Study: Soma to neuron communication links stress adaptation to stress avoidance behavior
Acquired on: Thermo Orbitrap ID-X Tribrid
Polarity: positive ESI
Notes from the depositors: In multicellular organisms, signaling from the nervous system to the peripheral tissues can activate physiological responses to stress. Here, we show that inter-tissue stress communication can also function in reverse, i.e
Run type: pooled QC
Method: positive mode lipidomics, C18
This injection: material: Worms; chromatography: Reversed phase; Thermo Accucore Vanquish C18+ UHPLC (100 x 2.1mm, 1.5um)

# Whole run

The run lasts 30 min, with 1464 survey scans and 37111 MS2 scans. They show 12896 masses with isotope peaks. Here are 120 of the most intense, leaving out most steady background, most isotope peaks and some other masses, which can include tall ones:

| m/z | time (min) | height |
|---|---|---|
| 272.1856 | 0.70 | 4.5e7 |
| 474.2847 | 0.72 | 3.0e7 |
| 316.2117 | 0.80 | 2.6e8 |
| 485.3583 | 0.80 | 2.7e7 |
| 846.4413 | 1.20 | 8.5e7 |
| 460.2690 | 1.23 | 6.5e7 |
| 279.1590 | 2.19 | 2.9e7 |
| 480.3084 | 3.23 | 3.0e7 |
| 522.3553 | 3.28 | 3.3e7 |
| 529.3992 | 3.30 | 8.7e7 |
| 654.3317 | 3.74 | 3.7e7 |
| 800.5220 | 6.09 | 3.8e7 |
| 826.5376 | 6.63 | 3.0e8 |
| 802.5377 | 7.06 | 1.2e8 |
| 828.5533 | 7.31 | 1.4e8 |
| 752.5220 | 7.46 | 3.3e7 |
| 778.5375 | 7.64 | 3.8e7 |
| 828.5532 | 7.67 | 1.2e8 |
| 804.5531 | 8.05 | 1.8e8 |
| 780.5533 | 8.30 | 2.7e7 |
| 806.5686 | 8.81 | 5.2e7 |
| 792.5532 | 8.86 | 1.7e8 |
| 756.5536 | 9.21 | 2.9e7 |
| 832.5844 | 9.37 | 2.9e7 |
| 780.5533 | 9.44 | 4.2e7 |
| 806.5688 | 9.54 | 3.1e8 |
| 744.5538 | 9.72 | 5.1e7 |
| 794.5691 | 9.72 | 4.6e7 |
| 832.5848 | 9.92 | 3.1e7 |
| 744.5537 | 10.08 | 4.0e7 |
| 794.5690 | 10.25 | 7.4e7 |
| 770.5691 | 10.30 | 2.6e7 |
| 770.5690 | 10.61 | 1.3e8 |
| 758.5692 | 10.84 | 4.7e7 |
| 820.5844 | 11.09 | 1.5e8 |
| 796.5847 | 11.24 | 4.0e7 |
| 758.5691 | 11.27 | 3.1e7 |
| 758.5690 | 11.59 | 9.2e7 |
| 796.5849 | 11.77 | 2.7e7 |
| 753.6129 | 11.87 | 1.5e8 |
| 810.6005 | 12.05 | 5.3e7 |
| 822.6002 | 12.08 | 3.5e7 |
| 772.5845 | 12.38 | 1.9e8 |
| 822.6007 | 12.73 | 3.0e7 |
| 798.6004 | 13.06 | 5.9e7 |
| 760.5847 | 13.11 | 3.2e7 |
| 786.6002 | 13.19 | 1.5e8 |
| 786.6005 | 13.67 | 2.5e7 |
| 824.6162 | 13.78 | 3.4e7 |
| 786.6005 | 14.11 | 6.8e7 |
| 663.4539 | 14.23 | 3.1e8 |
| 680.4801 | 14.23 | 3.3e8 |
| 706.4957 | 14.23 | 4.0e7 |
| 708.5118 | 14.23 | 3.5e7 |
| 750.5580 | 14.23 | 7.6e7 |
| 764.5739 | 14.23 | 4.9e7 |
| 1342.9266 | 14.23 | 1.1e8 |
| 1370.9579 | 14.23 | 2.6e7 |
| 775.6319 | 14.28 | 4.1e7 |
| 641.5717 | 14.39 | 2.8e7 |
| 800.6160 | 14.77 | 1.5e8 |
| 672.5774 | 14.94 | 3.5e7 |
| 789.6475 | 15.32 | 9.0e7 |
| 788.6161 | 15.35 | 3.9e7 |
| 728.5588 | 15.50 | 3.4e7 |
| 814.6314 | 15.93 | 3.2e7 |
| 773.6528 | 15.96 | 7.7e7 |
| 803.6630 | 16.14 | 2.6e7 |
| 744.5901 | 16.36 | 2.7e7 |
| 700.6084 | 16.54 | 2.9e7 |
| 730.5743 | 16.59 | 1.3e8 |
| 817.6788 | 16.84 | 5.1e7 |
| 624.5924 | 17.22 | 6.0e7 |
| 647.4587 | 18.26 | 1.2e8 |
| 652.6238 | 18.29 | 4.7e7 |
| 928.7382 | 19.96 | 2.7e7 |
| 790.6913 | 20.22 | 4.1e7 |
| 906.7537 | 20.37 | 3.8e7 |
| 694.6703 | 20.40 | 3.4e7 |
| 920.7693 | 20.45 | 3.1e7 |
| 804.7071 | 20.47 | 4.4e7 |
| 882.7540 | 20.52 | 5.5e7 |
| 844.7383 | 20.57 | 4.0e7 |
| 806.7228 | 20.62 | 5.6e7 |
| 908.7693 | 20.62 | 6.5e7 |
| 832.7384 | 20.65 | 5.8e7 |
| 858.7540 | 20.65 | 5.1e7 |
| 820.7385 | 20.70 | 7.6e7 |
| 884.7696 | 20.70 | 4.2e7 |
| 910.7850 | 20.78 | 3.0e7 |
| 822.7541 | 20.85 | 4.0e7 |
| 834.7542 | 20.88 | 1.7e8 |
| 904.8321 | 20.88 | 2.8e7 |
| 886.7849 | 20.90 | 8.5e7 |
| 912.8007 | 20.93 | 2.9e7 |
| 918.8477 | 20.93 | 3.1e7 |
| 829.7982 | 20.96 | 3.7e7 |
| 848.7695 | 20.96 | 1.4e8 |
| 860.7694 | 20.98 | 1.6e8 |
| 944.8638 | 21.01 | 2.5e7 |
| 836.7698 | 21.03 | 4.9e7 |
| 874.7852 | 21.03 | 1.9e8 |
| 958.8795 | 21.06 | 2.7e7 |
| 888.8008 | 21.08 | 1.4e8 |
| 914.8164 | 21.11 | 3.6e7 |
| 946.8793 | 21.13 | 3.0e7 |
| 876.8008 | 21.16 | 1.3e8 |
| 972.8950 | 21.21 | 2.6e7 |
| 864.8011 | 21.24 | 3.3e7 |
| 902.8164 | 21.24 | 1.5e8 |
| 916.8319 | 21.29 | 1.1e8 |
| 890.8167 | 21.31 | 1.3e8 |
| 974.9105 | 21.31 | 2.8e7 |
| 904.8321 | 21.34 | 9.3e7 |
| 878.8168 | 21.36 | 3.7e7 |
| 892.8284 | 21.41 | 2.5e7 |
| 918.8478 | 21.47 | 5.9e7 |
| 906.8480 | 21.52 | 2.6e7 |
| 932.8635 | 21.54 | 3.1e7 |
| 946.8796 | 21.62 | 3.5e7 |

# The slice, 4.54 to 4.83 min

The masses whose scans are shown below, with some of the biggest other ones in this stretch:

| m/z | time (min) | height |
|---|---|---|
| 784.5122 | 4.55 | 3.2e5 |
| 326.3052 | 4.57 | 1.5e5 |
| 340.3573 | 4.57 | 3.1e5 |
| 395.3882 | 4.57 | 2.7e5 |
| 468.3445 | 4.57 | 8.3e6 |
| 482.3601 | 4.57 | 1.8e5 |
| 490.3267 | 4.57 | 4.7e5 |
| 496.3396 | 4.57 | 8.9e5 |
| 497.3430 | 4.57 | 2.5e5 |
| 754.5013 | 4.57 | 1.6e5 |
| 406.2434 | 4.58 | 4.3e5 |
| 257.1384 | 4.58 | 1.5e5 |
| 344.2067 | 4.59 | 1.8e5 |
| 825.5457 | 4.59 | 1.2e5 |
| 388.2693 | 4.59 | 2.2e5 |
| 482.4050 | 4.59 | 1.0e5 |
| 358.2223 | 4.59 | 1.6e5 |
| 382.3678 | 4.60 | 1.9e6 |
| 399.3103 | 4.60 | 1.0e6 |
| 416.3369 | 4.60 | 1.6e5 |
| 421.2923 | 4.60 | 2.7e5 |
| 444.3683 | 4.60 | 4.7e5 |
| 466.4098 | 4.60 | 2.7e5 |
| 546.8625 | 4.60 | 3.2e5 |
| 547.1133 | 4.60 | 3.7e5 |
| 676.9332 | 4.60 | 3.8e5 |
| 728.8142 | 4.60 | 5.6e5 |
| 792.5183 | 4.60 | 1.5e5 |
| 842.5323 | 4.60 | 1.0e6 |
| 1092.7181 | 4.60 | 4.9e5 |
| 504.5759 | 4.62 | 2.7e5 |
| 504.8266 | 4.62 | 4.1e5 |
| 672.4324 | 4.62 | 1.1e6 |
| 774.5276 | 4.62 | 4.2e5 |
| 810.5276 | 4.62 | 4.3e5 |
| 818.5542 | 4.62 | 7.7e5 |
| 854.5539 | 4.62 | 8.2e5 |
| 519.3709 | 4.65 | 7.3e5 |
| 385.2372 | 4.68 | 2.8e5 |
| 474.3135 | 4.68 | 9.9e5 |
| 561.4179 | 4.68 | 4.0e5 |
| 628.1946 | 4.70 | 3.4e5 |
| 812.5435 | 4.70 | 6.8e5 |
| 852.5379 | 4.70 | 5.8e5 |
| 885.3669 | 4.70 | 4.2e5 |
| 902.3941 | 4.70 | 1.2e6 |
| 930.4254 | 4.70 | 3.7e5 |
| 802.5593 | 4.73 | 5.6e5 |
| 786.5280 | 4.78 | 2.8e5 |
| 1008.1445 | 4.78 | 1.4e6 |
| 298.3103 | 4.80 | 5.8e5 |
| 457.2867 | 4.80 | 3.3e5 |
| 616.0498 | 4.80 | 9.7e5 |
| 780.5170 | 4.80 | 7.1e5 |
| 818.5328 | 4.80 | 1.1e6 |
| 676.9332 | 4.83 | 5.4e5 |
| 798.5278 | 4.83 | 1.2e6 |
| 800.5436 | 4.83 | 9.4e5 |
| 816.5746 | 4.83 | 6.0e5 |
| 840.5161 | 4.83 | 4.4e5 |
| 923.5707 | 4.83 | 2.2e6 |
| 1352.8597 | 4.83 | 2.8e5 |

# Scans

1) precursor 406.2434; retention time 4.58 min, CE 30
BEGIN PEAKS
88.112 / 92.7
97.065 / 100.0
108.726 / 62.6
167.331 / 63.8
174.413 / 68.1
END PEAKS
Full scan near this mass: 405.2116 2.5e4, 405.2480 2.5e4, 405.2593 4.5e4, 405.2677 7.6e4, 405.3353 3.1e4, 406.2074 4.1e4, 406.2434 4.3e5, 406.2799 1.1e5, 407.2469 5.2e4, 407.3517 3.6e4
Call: Best ion formula, uncertain: C19H36NO8+. A better scan would help confirm this. Some main peaks are unassigned, so the spectrum may be mixed.

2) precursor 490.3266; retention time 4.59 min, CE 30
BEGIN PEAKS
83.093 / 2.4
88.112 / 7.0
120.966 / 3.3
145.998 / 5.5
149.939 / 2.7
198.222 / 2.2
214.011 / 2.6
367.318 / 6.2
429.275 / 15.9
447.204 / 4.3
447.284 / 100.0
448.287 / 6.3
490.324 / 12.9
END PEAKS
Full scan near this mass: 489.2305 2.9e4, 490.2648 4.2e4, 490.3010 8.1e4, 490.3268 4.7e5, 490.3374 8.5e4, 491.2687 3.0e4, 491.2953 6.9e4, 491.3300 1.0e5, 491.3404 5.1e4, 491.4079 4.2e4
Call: Probably LPE O-18:0, C23H50NO6P, as [M+Na]+.
Annotated peaks: 490.324 C23H50NNaO6P+ precursor | 447.284 C21H45NaO6P+ | 367.318 C21H44NaO3+ | 145.998 C2H6NNaO3P+ | 88.112 C5H14N+

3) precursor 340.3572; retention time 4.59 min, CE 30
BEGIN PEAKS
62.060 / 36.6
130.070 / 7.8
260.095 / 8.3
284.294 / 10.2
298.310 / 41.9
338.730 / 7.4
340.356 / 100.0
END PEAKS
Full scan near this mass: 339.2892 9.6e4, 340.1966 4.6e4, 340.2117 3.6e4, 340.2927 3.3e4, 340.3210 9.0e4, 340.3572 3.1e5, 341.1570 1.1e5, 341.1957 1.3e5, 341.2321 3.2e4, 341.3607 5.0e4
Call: Likely formula C22H45NO ([M+H]+, ion C22H46NO+). The spectrum may be mixed.
Annotated peaks: 340.356 C22H46NO+ precursor | 298.310 C19H40NO+ | 284.294 C18H38NO+ | 62.060 C2H8NO+

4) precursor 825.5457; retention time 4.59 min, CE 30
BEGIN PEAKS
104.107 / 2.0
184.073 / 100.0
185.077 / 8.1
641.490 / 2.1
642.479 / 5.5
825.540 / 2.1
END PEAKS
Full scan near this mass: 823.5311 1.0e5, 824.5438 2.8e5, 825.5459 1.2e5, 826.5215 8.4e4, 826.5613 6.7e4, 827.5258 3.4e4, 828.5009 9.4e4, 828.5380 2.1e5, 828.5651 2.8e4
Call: Ion formula C45H79NO10P+; adduct and structure open. What was isolated is the M+1 isotope of that ion.

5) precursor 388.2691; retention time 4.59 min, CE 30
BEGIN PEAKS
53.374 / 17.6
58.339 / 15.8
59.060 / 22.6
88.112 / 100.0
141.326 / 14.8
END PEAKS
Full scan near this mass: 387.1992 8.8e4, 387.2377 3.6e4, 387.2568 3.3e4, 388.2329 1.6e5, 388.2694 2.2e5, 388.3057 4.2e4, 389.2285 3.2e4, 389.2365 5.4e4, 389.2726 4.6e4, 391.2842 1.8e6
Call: Best ion formula, uncertain: C20H38NO6+. A better scan would help confirm this. The spectrum may be mixed.
Annotated peaks: 88.112 C5H14N+

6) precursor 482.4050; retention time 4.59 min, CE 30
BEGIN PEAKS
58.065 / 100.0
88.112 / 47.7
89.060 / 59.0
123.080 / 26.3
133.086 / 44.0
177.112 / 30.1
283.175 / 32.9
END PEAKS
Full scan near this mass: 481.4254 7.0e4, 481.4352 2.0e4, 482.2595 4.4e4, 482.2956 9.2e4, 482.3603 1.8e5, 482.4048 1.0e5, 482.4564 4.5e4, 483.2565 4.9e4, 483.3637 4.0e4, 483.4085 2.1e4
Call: Best ion formula, uncertain: C25H56NO7+. The spectrum may be mixed.
Annotated peaks: 283.175 C12H27O7+ | 123.080 C8H11O+

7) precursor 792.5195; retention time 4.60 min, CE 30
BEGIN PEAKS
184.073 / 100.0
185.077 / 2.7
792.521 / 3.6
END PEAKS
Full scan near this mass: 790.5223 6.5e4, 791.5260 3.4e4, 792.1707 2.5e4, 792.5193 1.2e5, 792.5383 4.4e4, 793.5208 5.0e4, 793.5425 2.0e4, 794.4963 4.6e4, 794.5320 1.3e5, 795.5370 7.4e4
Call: Tentatively the lipid PC 36:7;O (C44H74NO9P, [M+H]+).
Annotated peaks: 792.521 C44H75NO9P+ precursor | 184.073 C5H15NO4P+

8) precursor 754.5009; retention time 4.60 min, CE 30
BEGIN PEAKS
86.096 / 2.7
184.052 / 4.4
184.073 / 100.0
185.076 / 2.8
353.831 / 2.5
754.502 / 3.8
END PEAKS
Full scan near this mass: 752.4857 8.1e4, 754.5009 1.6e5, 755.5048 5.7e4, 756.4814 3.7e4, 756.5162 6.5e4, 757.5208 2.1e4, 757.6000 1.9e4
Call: Best ion formula, uncertain: C41H73NO9P+. Another ion of the same compound would help confirm this.
Annotated peaks: 754.502 C41H73NO9P+ precursor | 184.073 C5H15NO4P+

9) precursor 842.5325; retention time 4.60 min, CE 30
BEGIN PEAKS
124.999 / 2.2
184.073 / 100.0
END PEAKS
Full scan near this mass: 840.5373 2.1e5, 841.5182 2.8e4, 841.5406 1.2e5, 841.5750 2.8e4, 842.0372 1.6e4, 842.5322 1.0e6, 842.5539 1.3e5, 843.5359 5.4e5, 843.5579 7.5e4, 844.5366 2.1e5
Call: Best ion formula, uncertain: C46H78NNaO9P+. Another ion of the same compound would help confirm this.

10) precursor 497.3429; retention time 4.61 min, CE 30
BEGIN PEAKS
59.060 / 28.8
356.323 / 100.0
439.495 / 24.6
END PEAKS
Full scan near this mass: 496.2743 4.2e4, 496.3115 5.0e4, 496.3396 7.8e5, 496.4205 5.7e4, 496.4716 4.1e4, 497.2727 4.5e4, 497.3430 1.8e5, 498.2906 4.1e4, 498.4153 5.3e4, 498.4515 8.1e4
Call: Ion formula C24H51NO7P+; adduct and structure open. What was isolated is the M+1 isotope of that ion.

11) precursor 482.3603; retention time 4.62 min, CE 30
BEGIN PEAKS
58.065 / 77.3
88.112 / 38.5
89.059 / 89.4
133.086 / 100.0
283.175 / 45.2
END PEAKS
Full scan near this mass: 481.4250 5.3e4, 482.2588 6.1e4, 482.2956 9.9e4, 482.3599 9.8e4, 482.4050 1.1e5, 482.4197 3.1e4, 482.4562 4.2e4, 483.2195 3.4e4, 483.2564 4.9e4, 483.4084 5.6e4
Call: Best ion formula, uncertain: C26H53KNO4+. Another ion of the same compound would help confirm this. The spectrum may be mixed.
Annotated peaks: 88.112 C5H14N+ | 58.065 C3H8N+

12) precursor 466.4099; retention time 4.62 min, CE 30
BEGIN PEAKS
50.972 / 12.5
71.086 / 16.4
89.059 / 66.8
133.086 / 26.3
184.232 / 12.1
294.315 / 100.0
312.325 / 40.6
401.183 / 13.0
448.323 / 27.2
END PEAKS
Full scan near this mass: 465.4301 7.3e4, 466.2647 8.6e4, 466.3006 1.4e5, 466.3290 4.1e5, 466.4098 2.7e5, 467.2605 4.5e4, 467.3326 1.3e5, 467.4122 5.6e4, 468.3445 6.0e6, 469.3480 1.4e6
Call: Best ion formula, uncertain: C25H56NO6+. The call may need more than this one scan. The spectrum may be mixed.

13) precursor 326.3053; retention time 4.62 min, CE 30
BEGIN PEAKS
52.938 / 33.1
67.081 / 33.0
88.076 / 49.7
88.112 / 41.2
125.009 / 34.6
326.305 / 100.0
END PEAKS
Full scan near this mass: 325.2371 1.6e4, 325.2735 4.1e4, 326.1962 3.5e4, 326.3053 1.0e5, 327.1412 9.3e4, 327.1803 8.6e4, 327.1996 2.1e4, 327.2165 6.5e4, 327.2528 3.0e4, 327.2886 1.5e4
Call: Ion formula C20H40NO2+; adduct and structure open.

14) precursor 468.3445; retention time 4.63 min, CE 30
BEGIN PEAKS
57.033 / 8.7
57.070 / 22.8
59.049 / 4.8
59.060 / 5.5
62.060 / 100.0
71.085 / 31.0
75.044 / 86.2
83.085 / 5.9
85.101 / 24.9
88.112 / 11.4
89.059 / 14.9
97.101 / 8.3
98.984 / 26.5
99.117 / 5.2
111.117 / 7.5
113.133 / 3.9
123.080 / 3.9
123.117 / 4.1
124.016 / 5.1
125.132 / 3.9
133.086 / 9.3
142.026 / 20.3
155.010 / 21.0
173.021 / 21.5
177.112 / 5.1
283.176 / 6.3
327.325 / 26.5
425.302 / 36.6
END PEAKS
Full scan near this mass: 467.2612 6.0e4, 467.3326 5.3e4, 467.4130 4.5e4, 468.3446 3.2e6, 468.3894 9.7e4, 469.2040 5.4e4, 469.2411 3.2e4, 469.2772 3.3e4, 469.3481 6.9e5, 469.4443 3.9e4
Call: Elutes with scan 2, and together they fit one molecule, C23H50NO6P, as [M+Na]+ there and [M+H]+ here. Tentatively the lipid LPE O-18:0 (C23H50NO6P, [M+H]+).
Annotated peaks: 425.302 C21H46O6P+ | 327.325 C21H43O2+ | 173.021 C3H10O6P+ | 155.010 C3H8O5P+ | 142.026 C2H9NO4P+ | 124.016 C2H7NO3P+ | 123.117 C9H15+ | 111.117 C8H15+ | 99.117 C7H15+ | 98.984 H4O4P+ | 97.101 C7H13+ | 88.112 C5H14N+ | 85.101 C6H13+ | 83.085 C6H11+ | 75.044 C3H7O2+ | 71.085 C5H11+ | 62.060 C2H8NO+ | 59.049 C3H7O+ | 57.070 C4H9+ | 57.033 C3H5O+

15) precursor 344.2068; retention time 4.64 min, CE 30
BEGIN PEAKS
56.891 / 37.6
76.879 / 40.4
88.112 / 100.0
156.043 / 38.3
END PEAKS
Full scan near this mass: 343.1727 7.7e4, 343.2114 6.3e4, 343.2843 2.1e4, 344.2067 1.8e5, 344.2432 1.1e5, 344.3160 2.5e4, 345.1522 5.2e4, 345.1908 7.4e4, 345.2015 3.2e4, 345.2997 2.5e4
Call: Best ion formula, uncertain: C17H30NO6+. A better scan would help confirm this.

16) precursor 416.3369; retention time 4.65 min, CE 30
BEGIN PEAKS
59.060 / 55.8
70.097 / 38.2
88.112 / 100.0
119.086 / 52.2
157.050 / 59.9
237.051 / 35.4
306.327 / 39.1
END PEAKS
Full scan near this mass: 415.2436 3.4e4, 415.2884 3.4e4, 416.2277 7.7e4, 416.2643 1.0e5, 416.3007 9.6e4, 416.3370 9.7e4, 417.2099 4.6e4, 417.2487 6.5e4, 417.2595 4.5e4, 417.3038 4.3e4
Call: Best ion formula, uncertain: C23H46NO5+. Another ion of the same compound would help confirm this. The spectrum may be mixed.
Annotated peaks: 119.086 C9H11+

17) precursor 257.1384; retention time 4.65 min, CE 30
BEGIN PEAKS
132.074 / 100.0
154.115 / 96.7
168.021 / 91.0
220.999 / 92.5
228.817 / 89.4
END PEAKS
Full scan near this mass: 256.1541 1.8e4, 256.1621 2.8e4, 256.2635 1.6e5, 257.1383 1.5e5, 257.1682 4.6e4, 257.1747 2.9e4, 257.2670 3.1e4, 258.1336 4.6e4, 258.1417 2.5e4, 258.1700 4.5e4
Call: Best ion formula, uncertain: C13H21O5+. Another ion of the same compound would help confirm this.

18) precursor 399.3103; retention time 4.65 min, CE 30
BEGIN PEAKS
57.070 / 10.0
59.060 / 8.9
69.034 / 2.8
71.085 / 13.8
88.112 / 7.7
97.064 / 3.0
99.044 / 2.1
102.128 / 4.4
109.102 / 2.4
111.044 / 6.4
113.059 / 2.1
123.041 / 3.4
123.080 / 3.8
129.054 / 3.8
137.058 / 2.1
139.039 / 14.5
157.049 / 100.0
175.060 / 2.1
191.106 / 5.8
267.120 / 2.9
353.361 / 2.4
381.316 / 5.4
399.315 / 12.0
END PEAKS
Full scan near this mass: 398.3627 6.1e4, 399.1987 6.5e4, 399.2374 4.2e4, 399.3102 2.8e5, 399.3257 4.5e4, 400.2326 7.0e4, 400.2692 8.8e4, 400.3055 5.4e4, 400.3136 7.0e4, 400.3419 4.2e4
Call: Elutes with scan 16, and the two masses fit one molecule, C23H42O5, as [M+NH4]+ there and [M+H]+ here. The ion is then C23H43O5+.
Annotated peaks: 191.106 C12H15O2+ | 157.049 C7H9O4+ | 139.039 C7H7O3+ | 111.044 C6H7O2+ | 71.085 C5H11+ | 57.070 C4H9+

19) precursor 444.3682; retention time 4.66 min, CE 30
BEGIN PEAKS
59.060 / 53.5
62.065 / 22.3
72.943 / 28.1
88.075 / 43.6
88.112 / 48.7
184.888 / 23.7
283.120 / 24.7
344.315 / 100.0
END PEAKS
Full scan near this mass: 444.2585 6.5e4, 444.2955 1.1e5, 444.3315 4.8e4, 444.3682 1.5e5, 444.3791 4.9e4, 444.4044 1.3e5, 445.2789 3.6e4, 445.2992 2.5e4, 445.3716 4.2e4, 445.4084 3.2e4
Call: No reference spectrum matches. No formula scored well. Small ions: 88.112 C5H14N+, 88.075 C4H10NO+, 59.060 C2H7N2+. The spectrum may be mixed.

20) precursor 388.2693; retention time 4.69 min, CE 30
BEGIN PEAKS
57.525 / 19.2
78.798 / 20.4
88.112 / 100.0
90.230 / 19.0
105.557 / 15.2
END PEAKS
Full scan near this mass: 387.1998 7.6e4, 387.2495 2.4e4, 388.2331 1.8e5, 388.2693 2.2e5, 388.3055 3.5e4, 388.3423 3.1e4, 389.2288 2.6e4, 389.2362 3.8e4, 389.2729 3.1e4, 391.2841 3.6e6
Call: Best ion formula, uncertain: C20H38NO6+. Another ion of the same compound would help confirm this. The spectrum may be mixed.
Annotated peaks: 88.112 C5H14N+

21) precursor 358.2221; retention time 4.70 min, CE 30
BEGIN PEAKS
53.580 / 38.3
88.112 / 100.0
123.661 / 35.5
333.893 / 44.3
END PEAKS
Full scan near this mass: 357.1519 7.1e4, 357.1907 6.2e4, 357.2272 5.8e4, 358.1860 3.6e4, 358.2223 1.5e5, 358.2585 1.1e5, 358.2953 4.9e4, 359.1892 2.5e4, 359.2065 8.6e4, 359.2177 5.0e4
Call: Best ion formula, uncertain: C18H32NO6+. A better scan would help confirm this. Some main peaks are unassigned, so the spectrum may be mixed. The spectrum may be mixed.

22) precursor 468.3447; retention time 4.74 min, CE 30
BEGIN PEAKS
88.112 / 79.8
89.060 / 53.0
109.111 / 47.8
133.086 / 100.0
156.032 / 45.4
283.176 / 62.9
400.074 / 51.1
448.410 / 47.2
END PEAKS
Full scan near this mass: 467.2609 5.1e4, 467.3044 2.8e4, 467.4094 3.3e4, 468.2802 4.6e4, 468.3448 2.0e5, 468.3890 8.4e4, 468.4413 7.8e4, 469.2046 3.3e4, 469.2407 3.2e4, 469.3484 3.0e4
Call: Comes out with scan 2, and the two masses fit one molecule, C23H50NO6P, as [M+Na]+ there and [M+H]+ here. The ion is then C23H51NO6P+.

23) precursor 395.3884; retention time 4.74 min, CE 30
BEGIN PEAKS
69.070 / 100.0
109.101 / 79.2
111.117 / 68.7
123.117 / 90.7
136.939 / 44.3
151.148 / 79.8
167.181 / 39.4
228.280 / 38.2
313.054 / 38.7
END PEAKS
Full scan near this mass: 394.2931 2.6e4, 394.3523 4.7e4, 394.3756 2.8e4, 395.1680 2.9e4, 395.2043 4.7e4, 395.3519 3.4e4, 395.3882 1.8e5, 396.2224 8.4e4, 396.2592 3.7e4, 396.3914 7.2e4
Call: Ion formula C26H51O2+; adduct and structure open.
Annotated peaks: 151.148 C11H19+ | 123.117 C9H15+ | 111.117 C8H15+ | 109.101 C8H13+ | 69.070 C5H9+

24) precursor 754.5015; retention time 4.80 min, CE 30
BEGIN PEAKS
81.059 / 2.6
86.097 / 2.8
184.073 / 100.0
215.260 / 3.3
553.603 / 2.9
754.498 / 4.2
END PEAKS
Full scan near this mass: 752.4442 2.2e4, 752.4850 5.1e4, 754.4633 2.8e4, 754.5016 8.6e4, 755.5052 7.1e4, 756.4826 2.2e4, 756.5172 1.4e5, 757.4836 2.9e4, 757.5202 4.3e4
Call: Likely formula C41H72NO9P ([M+H]+, ion C41H73NO9P+).
Annotated peaks: 754.498 C41H73NO9P+ precursor | 184.073 C5H15NO4P+

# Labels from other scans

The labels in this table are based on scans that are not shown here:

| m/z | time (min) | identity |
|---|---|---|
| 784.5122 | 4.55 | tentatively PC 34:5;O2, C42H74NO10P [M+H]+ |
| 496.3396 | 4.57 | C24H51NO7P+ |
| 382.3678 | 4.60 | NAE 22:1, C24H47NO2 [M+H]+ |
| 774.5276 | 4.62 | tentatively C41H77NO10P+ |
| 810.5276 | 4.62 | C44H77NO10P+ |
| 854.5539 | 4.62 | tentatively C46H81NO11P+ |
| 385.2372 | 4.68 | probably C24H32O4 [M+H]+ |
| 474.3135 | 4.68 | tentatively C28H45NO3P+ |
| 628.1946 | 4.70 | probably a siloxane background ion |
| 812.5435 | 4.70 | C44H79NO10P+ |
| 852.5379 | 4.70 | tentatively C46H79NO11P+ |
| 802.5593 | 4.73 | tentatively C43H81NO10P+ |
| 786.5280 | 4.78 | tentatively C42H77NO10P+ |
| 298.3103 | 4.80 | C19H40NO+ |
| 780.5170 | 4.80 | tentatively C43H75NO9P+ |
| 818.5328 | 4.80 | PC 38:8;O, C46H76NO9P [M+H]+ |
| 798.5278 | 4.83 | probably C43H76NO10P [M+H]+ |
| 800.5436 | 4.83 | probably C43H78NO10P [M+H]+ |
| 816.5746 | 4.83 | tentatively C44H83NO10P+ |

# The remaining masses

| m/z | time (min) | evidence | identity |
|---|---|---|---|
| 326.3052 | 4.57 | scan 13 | probably C20H40NO2+ |
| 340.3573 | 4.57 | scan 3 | probably C22H45NO [M+H]+ (the spectrum may be mixed) |
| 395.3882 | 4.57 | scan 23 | C26H51O2+ |
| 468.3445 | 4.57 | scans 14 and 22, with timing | probably [M+H]+ of the molecule that gives 490.3267 (likely LPE O-18:0) |
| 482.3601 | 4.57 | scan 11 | tentatively C26H53KNO4+ (the spectrum may be mixed) |
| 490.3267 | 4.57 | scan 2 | likely LPE O-18:0, C23H50NO6P [M+Na]+ |
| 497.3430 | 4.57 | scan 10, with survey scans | probably an isotope peak of 496.3396 |
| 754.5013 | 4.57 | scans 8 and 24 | probably C41H72NO9P [M+H]+ |
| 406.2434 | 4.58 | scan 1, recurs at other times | tentatively C19H36NO8+ (the spectrum may be mixed) (perhaps background, or a peak's tail) |
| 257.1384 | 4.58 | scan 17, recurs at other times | tentatively C13H21O5+ (perhaps background, or a peak's tail) |
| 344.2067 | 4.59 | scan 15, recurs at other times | tentatively C17H30NO6+ (perhaps background, or a peak's tail) |
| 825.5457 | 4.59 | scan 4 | perhaps an isotope peak of C45H79NO10P+ |
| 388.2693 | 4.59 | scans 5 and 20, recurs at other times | tentatively C20H38NO6+ (the spectrum may be mixed) (perhaps background, or a peak's tail) |
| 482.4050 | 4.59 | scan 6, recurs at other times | tentatively C25H56NO7+ (the spectrum may be mixed) (perhaps background, or a peak's tail) |
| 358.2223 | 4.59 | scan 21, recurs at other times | tentatively C18H32NO6+ (the spectrum may be mixed) (perhaps background, or a peak's tail) |
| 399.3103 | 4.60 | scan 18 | tentatively C23H43O5+, which with 421.2923 and 416.3369 fits [M+H]+ of C23H42O5 |
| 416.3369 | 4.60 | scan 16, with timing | probably [M+NH4]+ of the molecule that gives 399.3103 (tentatively C23H42O5) |
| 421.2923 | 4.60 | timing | probably [M+Na]+ of the molecule that gives 399.3103 (tentatively C23H42O5) |
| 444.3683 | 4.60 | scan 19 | unknown |
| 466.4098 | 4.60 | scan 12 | tentatively C25H56NO6+ (the spectrum may be mixed) |
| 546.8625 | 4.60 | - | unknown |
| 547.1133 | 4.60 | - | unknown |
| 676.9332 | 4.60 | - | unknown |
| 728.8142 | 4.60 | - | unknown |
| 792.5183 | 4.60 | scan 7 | tentatively PC 36:7;O, C44H74NO9P [M+H]+ |
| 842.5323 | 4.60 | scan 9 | tentatively C46H78NNaO9P+ |
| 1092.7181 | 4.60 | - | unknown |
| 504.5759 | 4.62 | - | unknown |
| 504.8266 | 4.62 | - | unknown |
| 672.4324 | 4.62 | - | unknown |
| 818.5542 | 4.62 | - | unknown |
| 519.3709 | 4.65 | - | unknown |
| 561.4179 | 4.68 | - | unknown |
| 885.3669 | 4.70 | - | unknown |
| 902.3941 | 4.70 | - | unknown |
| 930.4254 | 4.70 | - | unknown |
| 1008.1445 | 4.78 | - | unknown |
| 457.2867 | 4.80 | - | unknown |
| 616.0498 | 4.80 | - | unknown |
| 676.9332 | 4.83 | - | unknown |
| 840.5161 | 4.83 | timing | probably [M+Na]+ of the molecule that gives 818.5328 (PC 38:8;O) |
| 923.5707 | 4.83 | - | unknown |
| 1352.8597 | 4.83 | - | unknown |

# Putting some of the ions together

- At 4.57 min, 2 masses probably come from one molecule, likely LPE O-18:0 (C23H50NO6P): 490.3267 [M+Na]+ and 468.3445 [M+H]+.
- At 4.60 min, 3 masses probably come from one molecule, C23H42O5: 399.3103 [M+H]+, 421.2923 [M+Na]+ and 416.3369 [M+NH4]+.
- At 4.80 min, 2 masses probably come from one molecule, PC 38:8;O (C46H76NO9P): 818.5328 [M+H]+ and 840.5161 [M+Na]+.